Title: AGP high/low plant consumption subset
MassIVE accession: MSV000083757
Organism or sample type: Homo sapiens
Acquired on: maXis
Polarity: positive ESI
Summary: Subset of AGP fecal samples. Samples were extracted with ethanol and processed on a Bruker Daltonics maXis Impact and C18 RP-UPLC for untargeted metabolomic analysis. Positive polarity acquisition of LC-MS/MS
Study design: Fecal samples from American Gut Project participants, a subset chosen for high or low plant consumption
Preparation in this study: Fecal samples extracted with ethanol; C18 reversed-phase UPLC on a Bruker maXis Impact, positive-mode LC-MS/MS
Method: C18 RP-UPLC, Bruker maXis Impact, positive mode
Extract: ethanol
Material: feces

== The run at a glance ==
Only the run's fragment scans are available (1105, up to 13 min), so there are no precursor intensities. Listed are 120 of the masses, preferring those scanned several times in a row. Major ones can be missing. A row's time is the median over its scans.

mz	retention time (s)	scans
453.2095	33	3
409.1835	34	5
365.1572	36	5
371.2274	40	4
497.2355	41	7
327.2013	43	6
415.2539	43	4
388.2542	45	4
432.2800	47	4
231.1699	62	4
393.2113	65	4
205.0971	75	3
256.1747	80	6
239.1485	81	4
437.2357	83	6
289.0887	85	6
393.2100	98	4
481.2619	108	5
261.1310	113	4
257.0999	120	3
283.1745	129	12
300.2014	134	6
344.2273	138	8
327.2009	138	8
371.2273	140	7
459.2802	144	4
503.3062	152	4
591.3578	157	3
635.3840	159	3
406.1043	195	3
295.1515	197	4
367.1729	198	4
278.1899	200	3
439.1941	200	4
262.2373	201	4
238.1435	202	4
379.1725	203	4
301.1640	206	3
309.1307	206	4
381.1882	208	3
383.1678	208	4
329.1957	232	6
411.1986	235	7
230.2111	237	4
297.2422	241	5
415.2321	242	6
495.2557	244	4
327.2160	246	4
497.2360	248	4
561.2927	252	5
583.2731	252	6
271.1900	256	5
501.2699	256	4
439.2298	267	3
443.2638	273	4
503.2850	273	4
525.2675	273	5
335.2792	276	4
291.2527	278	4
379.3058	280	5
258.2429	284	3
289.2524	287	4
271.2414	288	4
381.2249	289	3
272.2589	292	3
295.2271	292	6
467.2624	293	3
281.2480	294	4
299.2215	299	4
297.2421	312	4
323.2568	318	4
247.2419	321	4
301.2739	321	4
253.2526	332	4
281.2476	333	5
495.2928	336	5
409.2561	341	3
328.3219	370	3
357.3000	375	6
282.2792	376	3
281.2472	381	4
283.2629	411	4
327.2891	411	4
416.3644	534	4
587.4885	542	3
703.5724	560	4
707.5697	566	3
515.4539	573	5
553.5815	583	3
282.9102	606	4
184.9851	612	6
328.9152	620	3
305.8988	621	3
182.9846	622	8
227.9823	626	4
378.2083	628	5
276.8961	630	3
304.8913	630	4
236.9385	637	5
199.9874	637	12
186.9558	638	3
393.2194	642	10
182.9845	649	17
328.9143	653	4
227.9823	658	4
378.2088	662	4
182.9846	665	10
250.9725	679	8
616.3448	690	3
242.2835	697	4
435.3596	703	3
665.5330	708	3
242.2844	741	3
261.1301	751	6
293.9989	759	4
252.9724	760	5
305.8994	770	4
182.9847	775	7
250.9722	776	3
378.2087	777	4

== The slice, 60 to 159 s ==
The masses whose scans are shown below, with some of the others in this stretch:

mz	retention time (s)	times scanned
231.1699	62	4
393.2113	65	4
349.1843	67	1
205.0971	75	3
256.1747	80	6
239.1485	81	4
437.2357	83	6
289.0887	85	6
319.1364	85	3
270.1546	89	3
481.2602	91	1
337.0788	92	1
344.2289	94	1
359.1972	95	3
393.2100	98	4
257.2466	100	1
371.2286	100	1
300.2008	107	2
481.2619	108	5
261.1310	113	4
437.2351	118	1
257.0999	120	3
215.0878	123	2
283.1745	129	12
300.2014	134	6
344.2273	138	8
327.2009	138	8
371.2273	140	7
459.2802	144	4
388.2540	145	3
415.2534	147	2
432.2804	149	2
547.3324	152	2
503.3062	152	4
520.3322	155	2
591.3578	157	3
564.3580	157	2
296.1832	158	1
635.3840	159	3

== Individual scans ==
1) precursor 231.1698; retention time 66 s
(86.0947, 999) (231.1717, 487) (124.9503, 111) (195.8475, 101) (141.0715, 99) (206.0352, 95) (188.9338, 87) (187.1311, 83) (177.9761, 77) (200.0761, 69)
Ion formula C11H23N2O3+; adduct and structure open. This scan alone may not settle the call. Much of the strong signal is not assigned to this ion.

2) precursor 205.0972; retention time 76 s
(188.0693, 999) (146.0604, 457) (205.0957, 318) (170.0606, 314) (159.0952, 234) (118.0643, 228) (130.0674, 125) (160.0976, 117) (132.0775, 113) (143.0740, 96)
Likely formula C11H12N2O2 ([M+H]+, ion C11H13N2O2+). Estimated probability 0.90.
Ranked candidates for C11H12N2O2 [M+H]+: Tryptophan, NC(Cc1c[nH]c2ccccc12)C(=O)O, p=36%; 2-(1H-indol-3-ylmethylamino)acetic acid, O=C(O)CNCc1c[nH]c2ccccc12, p=13%; none of these, p=51%
Assigned peaks: 118.0643: C8H8N+; 188.0693: C11H10NO2+; 205.0957: precursor

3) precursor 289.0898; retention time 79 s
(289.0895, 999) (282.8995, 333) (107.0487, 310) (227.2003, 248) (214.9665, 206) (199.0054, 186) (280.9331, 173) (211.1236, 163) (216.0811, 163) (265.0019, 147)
By mass alone: 107.0487 C7H7O+.

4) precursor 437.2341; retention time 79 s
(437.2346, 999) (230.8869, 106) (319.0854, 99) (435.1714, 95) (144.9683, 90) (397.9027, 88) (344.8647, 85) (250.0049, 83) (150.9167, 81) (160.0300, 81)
Tentative composition C18H38NaO10+. This ion alone may not settle the call.

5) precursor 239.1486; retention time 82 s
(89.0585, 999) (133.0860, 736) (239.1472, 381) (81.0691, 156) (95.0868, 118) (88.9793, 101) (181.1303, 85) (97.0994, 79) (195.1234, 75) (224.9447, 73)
Likely pentaethylene glycol, OCCOCCOCCOCCOCCO (C10H22O6, [M+H]+). Estimated probability 0.83. Likely class: Organooxygen compounds. This scan alone may not settle the call.
Ranked candidates for C10H22O6 [M+H]+: pentaethylene glycol, OCCOCCOCCOCCOCCO, p=83%; none of these, p=17%
Assigned peaks: 81.0691: C6H9+; 89.0585: C4H9O2+ (*CCOCCO); 133.0860: C6H13O3+ (*CCOCCOCCO); 239.1472: precursor

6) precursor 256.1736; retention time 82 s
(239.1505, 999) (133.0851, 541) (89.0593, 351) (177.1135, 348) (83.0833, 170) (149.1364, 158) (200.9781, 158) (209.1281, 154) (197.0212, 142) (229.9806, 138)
Elutes with scan 5, and the two masses fit one molecule, C10H22O6, as [M+H]+ there and [M+NH4]+ here. Without that clue: No annotation.

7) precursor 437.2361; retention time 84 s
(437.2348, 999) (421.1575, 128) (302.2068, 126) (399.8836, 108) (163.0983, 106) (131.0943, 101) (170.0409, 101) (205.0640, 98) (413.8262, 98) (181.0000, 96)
No confident match or formula.

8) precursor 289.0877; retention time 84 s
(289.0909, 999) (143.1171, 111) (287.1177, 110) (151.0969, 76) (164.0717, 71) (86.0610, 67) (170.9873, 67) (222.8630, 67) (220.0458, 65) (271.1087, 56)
Not annotated.

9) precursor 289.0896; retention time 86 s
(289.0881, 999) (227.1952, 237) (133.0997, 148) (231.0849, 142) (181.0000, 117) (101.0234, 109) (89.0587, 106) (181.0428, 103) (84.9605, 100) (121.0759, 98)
By mass alone: 89.0587 C4H9O2+. Commonly read as 89.0587 (polyethylene glycol unit), though other structures fit.

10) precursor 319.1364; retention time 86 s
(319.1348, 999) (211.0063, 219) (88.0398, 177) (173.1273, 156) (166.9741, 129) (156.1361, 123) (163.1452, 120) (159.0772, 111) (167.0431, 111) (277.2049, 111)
By mass alone: 173.1273 C8H17N2O2+.

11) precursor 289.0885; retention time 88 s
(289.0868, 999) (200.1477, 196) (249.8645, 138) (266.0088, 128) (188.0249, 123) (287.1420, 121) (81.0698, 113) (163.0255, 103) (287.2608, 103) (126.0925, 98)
By mass alone: 81.0698 C6H9+.

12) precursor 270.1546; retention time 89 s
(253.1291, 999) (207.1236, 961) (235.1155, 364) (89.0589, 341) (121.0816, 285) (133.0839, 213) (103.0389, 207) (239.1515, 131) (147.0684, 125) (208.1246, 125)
Tentative composition C10H24NO7+.

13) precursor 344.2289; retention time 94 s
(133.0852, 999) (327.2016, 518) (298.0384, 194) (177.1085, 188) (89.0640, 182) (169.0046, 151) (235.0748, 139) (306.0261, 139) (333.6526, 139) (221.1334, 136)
Tentative composition C14H34NO8+. This scan alone may not settle the call. Much of the strong signal is not assigned to this ion.

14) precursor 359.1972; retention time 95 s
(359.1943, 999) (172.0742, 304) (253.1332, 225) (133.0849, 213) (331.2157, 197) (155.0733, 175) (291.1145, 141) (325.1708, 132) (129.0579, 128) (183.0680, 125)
By mass alone: 133.0849 C6H13O3+. Commonly read as 133.0849 (polyethylene glycol unit), though other structures fit.

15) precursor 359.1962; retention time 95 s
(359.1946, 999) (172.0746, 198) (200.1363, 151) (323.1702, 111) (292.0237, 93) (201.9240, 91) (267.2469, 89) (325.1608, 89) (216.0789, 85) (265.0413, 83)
Tentative composition C20H27N2O4+.

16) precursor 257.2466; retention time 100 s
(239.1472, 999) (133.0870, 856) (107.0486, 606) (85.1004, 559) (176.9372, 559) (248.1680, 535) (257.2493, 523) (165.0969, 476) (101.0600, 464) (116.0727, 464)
Tentative composition C16H33O2+. This scan alone may not settle the call. Much of the strong signal is not assigned to this ion.

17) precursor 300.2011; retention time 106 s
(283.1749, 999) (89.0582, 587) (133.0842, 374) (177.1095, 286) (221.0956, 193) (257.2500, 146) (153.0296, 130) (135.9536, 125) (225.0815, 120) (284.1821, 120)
Tentative composition C12H30NO7+. The call may need more than this one scan.

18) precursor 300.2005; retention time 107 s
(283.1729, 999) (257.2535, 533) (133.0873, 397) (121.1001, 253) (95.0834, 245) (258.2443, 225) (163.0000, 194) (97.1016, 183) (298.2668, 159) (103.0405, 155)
Losses from the precursor: NH3 to 283.1729.

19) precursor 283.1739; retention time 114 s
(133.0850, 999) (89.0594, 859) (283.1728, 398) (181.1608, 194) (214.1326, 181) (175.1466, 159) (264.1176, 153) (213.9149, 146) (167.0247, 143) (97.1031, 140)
Tentative composition C12H27O7+. This scan alone may not settle the call.

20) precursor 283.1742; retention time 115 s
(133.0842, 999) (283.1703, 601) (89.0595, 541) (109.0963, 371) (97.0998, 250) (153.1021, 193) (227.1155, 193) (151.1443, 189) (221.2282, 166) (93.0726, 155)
By mass alone: 89.0595 C4H9O2+. Commonly read as 89.0595 (polyethylene glycol unit), though other structures fit.

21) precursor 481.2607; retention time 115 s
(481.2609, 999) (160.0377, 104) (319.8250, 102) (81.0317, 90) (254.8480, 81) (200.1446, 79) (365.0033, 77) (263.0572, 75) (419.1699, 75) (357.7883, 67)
Tentative composition C20H42NaO11+. This ion alone may not settle the call.

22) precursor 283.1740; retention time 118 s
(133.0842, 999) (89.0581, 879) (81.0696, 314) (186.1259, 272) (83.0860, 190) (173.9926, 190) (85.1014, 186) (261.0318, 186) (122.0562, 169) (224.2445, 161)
Tentative composition C12H27O7+. This scan alone may not settle the call.

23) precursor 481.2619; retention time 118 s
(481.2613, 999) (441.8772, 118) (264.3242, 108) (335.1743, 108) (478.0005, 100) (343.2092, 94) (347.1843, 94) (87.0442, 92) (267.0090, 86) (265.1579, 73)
Tentative composition C20H42NaO11+. This ion alone may not settle the call.

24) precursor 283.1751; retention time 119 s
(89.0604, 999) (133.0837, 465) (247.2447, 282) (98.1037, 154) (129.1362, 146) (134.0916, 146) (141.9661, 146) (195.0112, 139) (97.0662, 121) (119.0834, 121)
Likely formula C12H26O7 ([M+H]+, ion C12H27O7+). Much of the strong signal is not assigned to this ion.

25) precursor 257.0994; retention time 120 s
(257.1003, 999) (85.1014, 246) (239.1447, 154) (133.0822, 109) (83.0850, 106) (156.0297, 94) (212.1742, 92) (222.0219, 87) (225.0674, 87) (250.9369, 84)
By mass alone: 83.0850 C6H11+.

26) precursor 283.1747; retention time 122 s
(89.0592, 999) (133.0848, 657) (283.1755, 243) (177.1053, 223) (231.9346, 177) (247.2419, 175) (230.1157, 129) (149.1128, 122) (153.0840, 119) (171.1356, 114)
[M+H]+ of C12H26O7; best candidate, uncertain: Hexaethylene glycol, OCCOCCOCCOCCOCCOCCO. Estimated probability 0.56. Likely class: Organooxygen compounds.
Ranked candidates for C12H26O7 [M+H]+: Hexaethylene glycol, OCCOCCOCCOCCOCCOCCO, p=56%; none of these, p=44%
Assigned peaks: 89.0592: C4H9O2+; 133.0848: C6H13O3+; 283.1755: precursor

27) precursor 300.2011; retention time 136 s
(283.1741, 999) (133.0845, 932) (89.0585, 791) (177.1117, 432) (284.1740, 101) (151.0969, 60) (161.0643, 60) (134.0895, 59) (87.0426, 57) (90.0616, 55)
Tentative composition C12H30NO7+. This scan alone may not settle the call. Estimated probability 0.84.
Assigned peaks: 87.0426: C4H7O2+; 89.0585: C4H9O2+; 133.0845: C6H13O3+; 283.1741: C12H27O7+

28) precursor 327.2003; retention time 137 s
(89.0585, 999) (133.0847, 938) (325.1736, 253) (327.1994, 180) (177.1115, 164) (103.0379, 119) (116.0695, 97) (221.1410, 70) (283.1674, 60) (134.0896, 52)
[M+H]+ of C14H30O8; best candidate, uncertain: heptaethylene glycol, OCCOCCOCCOCCOCCOCCOCCO. Estimated probability 0.70. Likely class: Organooxygen compounds.
Ranked candidates for C14H30O8 [M+H]+: heptaethylene glycol, OCCOCCOCCOCCOCCOCCOCCO, p=70%; none of these, p=30%
Assigned peaks: 89.0585: C4H9O2+; 103.0379: C4H7O3+; 133.0847: C6H13O3+; 177.1115: C8H17O4+; 327.1994: precursor

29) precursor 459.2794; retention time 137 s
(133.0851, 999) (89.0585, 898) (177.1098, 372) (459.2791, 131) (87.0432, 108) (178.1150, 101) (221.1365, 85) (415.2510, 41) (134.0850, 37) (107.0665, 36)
Likely decaethylene glycol, OCCOCCOCCOCCOCCOCCOCCOCCOCCOCCO or a close isomer (C20H42O11, [M+H]+). Estimated probability 0.85. Likely class: Organooxygen compounds.
Ranked candidates for C20H42O11 [M+H]+: decaethylene glycol, OCCOCCOCCOCCOCCOCCOCCOCCOCCOCCO, p=44%; none of these, p=56%
Assigned peaks: 87.0432: C4H7O2+; 89.0585: C4H9O2+; 133.0851: C6H13O3+; 221.1365: C10H21O5+; 415.2510: C18H39O10+; 459.2791: precursor

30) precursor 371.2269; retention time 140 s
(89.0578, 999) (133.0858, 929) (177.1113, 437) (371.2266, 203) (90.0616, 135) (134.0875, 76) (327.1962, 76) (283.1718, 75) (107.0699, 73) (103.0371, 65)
Tentative composition C16H35O9+. This ion alone may not settle the call. Estimated probability 0.64.
Assigned peaks: 107.0699: C4H11O3+; 133.0858: C6H13O3+; 177.1113: C8H17O4+; 371.2266: precursor

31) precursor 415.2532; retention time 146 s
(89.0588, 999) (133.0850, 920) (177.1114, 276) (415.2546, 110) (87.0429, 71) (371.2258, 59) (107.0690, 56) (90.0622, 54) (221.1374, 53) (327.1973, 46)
Ion formula C18H39O10+; adduct and structure open. Estimated probability 0.99.
Assigned peaks: 87.0429: C4H7O2+; 89.0588: C4H9O2+; 107.0690: C4H11O3+; 133.0850: C6H13O3+; 177.1114: C8H17O4+; 221.1374: C10H21O5+; 371.2258: C16H35O9+; 415.2546: precursor

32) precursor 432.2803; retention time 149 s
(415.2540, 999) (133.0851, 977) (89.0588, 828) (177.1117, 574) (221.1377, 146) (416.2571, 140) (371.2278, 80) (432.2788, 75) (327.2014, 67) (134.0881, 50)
Ion formula C18H42NO10+; adduct and structure open. Estimated probability 1.00. Likely class: Organooxygen compounds.
Assigned peaks: 89.0588: C4H9O2+; 133.0851: C6H13O3+; 177.1117: C8H17O4+; 221.1377: C10H21O5+; 432.2788: precursor

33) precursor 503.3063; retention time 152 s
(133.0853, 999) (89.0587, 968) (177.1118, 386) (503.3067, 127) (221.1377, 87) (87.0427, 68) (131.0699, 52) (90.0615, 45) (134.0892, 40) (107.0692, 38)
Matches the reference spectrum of undecaethylene glycol. Formula C22H46O12, ion [M+H]+, structure OCCOCCOCCOCCOCCOCCOCCOCCOCCOCCOCCO.
Assigned peaks: 87.0427: C4H7O2+; 89.0587: C4H9O2+ (*CCOCCO); 107.0692: C4H11O3+ (*OCCOCCO); 131.0699: C6H11O3+; 133.0853: C6H13O3+ (*CCOCCOCCO); 177.1118: C8H17O4+ (*CCOCCOCCOCCO); 221.1377: C10H21O5+ (*CCOCCOCCOCCOCCO); 503.3067: precursor

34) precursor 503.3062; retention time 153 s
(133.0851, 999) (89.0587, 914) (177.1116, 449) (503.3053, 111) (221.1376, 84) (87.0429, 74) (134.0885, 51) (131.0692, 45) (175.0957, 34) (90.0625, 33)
[M+H]+, C22H46O12, OCCOCCOCCOCCOCCOCCOCCOCCOCCOCCOCCO, undecaethylene glycol [level 2].
Assigned peaks: 87.0429: C4H7O2+; 89.0587: C4H9O2+ (*CCOCCO); 131.0692: C6H11O3+; 133.0851: C6H13O3+ (*CCOCCOCCO); 175.0957: C8H15O4+; 177.1116: C8H17O4+ (*CCOCCOCCOCCO); 221.1376: C10H21O5+ (*CCOCCOCCOCCOCCO); 503.3053: precursor

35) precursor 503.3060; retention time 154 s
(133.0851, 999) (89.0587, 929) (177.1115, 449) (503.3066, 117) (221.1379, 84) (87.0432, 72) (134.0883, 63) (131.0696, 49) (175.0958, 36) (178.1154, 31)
[M+H]+, C22H46O12, C(COCCOCCOCCOCCOCCOCCOCCOCCOCCO)OCCO, undecaethylene glycol [level 2]. Belongs to Organic oxygen compounds / Organooxygen compounds.
Assigned peaks: 87.0432: C4H7O2+; 89.0587: C4H9O2+ (*CCOCCO); 131.0696: C6H11O3+; 133.0851: C6H13O3+ (*CCOCCOCCO); 175.0958: C8H15O4+; 177.1115: C8H17O4+ (*CCOCCOCCOCCO); 503.3066: precursor

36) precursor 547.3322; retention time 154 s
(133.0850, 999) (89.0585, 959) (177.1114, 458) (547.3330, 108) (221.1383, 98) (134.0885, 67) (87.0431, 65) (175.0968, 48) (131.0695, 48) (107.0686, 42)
Likely dodecaethylene glycol, OCCOCCOCCOCCOCCOCCOCCOCCOCCOCCOCCOCCO (C24H50O13, [M+H]+). Estimated probability 0.71. Likely class: Organooxygen compounds.
Ranked candidates for C24H50O13 [M+H]+: dodecaethylene glycol, OCCOCCOCCOCCOCCOCCOCCOCCOCCOCCOCCOCCO, p=71%; none of these, p=29%
Assigned peaks: 87.0431: C4H7O2+; 89.0585: C4H9O2+ (*CCOCCO); 131.0695: C6H11O3+; 133.0850: C6H13O3+ (*CCOCCOCCO); 177.1114: C8H17O4+ (*CCOCCOCCOCCO); 547.3330: precursor

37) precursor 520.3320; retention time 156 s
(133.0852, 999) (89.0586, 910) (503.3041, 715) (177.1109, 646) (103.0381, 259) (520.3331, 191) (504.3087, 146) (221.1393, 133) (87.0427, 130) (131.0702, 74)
Elutes with scan 33, and the two masses fit one molecule, C22H46O12, as [M+H]+ there and [M+NH4]+ here. Likely undecaethylene glycol, OCCOCCOCCOCCOCCOCCOCCOCCOCCOCCOCCO or a close isomer (C22H46O12, [M+NH4]+). Estimated probability 0.87. Likely class: Organooxygen compounds.
Ranked candidates for C22H46O12 [M+NH4]+: undecaethylene glycol, OCCOCCOCCOCCOCCOCCOCCOCCOCCOCCOCCO, p=42%; none of these, p=58%
Assigned peaks: 87.0427: C4H7O2+; 89.0586: C4H9O2+; 103.0381: C4H7O3+; 131.0702: C6H11O3+; 133.0852: C6H13O3+; 177.1109: C8H17O4+; 221.1393: C13H19NO2+•; 503.3041: C22H47O12+; 520.3331: precursor

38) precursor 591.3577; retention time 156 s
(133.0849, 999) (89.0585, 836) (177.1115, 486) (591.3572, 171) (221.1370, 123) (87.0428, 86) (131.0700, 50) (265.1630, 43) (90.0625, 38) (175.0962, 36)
[M+H]+ of HO-PEG13-OH (C26H54O14); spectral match. OCCOCCOCCOCCOCCOCCOCCOCCOCCOCCOCCOCCOCCO.
Assigned peaks: 87.0428: C4H7O2+; 89.0585: C4H9O2+ (*CCOCCO); 131.0700: C6H11O3+; 133.0849: C6H13O3+ (*CCOCCOCCO); 175.0962: C8H15O4+; 177.1115: C8H17O4+ (*CCOCCOCCOCCO); 221.1370: C10H21O5+ (*CCOCCOCCOCCOCCO); 265.1630: C12H25O6+ (*CCOCCOCCOCCOCCOCCO); 591.3572: precursor

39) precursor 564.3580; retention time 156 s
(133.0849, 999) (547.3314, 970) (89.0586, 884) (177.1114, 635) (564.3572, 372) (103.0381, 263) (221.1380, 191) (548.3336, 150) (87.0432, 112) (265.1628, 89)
Likely dodecaethylene glycol, OCCOCCOCCOCCOCCOCCOCCOCCOCCOCCOCCOCCO (C24H50O13, [M+NH4]+). Estimated probability 0.78. Likely class: Organooxygen compounds.
Ranked candidates for C24H50O13 [M+NH4]+: dodecaethylene glycol, OCCOCCOCCOCCOCCOCCOCCOCCOCCOCCOCCOCCO, p=78%; none of these, p=22%
Assigned peaks: 87.0432: C4H7O2+; 89.0586: C4H9O2+ (*CCOCCO); 103.0381: C4H7O3+; 133.0849: C6H13O3+ (*CCOCCOCCO); 177.1114: C8H17O4+ (*CCOCCOCCOCCO); 265.1628: C12H25O6+ (*CCOCCOCCOCCOCCOCCO); 564.3572: precursor

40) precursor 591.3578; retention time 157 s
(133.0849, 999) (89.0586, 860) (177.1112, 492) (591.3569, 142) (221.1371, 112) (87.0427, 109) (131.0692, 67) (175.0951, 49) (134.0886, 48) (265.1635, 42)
Neutral formula C26H54O14 ([M+H]+); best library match HO-PEG13-OH, SMILES OCCOCCOCCOCCOCCOCCOCCOCCOCCOCCOCCOCCOCCO.
Assigned peaks: 87.0427: C4H7O2+; 89.0586: C4H9O2+ (*CCOCCO); 131.0692: C6H11O3+; 133.0849: C6H13O3+ (*CCOCCOCCO); 175.0951: C8H15O4+; 177.1112: C8H17O4+ (*CCOCCOCCOCCO); 221.1371: C10H21O5+ (*CCOCCOCCOCCOCCO); 265.1635: C12H25O6+ (*CCOCCOCCOCCOCCOCCO); 591.3569: precursor

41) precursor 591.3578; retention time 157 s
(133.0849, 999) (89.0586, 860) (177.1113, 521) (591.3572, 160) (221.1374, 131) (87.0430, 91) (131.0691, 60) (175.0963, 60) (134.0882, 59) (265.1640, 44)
[M+H]+, C26H54O14, OCCOCCOCCOCCOCCOCCOCCOCCOCCOCCOCCOCCOCCO, HO-PEG13-OH [level 2].
Assigned peaks: 87.0430: C4H7O2+; 89.0586: C4H9O2+ (*CCOCCO); 131.0691: C6H11O3+; 133.0849: C6H13O3+ (*CCOCCOCCO); 175.0963: C8H15O4+; 177.1113: C8H17O4+ (*CCOCCOCCOCCO); 221.1374: C10H21O5+ (*CCOCCOCCOCCOCCO); 591.3572: precursor

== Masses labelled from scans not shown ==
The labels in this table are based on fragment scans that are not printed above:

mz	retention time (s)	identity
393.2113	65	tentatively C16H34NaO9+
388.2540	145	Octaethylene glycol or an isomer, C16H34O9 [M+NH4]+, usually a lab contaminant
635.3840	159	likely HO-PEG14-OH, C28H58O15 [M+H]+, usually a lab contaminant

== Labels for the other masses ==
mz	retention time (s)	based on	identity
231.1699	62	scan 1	probably C11H23N2O3+ (the spectrum may be mixed)
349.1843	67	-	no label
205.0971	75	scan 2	probably C11H12N2O2 [M+H]+
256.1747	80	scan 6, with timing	probably [M+NH4]+ of the molecule that gives 239.1485 (likely pentaethylene glycol), usually a lab contaminant
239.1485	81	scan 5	likely pentaethylene glycol, C10H22O6 [M+H]+, usually a lab contaminant
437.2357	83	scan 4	tentatively C18H38NaO10+
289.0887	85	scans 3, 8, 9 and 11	no label
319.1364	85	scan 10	no label
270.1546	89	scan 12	tentatively C10H24NO7+
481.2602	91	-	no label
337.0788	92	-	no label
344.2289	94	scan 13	tentatively C14H34NO8+ (the spectrum may be mixed)
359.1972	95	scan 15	tentatively C20H27N2O4+
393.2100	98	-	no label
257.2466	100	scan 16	tentatively C16H33O2+ (the spectrum may be mixed)
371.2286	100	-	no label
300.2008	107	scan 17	tentatively C12H30NO7+
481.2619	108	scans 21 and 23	tentatively C20H42NaO11+
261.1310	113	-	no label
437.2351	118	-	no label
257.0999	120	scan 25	no label
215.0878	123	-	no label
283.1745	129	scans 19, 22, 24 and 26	tentatively Hexaethylene glycol, C12H26O7 [M+H]+, usually a lab contaminant
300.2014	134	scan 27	tentatively C12H30NO7+
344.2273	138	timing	probably [M+NH4]+ of the molecule that gives 327.2009 (tentatively heptaethylene glycol), usually a lab contaminant
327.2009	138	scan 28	tentatively heptaethylene glycol, C14H30O8 [M+H]+, usually a lab contaminant
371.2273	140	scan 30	tentatively C16H35O9+, in a PEG-type series, so probably a contaminant
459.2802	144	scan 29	likely decaethylene glycol or an isomer, C20H42O11 [M+H]+, usually a lab contaminant
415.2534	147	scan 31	C18H39O10+, in a PEG-type series, so probably a contaminant
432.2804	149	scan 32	C18H42NO10+
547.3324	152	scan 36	likely dodecaethylene glycol, C24H50O13 [M+H]+, usually a lab contaminant
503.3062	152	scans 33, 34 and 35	putatively undecaethylene glycol, C22H46O12 [M+H]+, usually a lab contaminant
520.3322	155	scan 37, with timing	probably [M+NH4]+ of the molecule that gives 503.3062 (putatively undecaethylene glycol), usually a lab contaminant
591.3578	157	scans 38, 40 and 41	putatively HO-PEG13-OH, C26H54O14 [M+H]+, usually a lab contaminant
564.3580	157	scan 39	likely dodecaethylene glycol, C24H50O13 [M+NH4]+, usually a lab contaminant
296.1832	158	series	likely a PEG-type polymer or detergent, in a series 44.026 Da apart in neutral mass

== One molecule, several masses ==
- At 81 s, 2 masses probably come from one molecule, likely pentaethylene glycol (C10H22O6), usually a lab contaminant: 239.1485 [M+H]+ and 256.1747 [M+NH4]+.
- At 138 s, 2 masses probably come from one molecule, tentatively heptaethylene glycol (C14H30O8), usually a lab contaminant: 327.2009 [M+H]+ and 344.2273 [M+NH4]+.
- At 152 s, 2 masses probably come from one molecule, putatively undecaethylene glycol (C22H46O12), usually a lab contaminant: 503.3062 [M+H]+ and 520.3322 [M+NH4]+.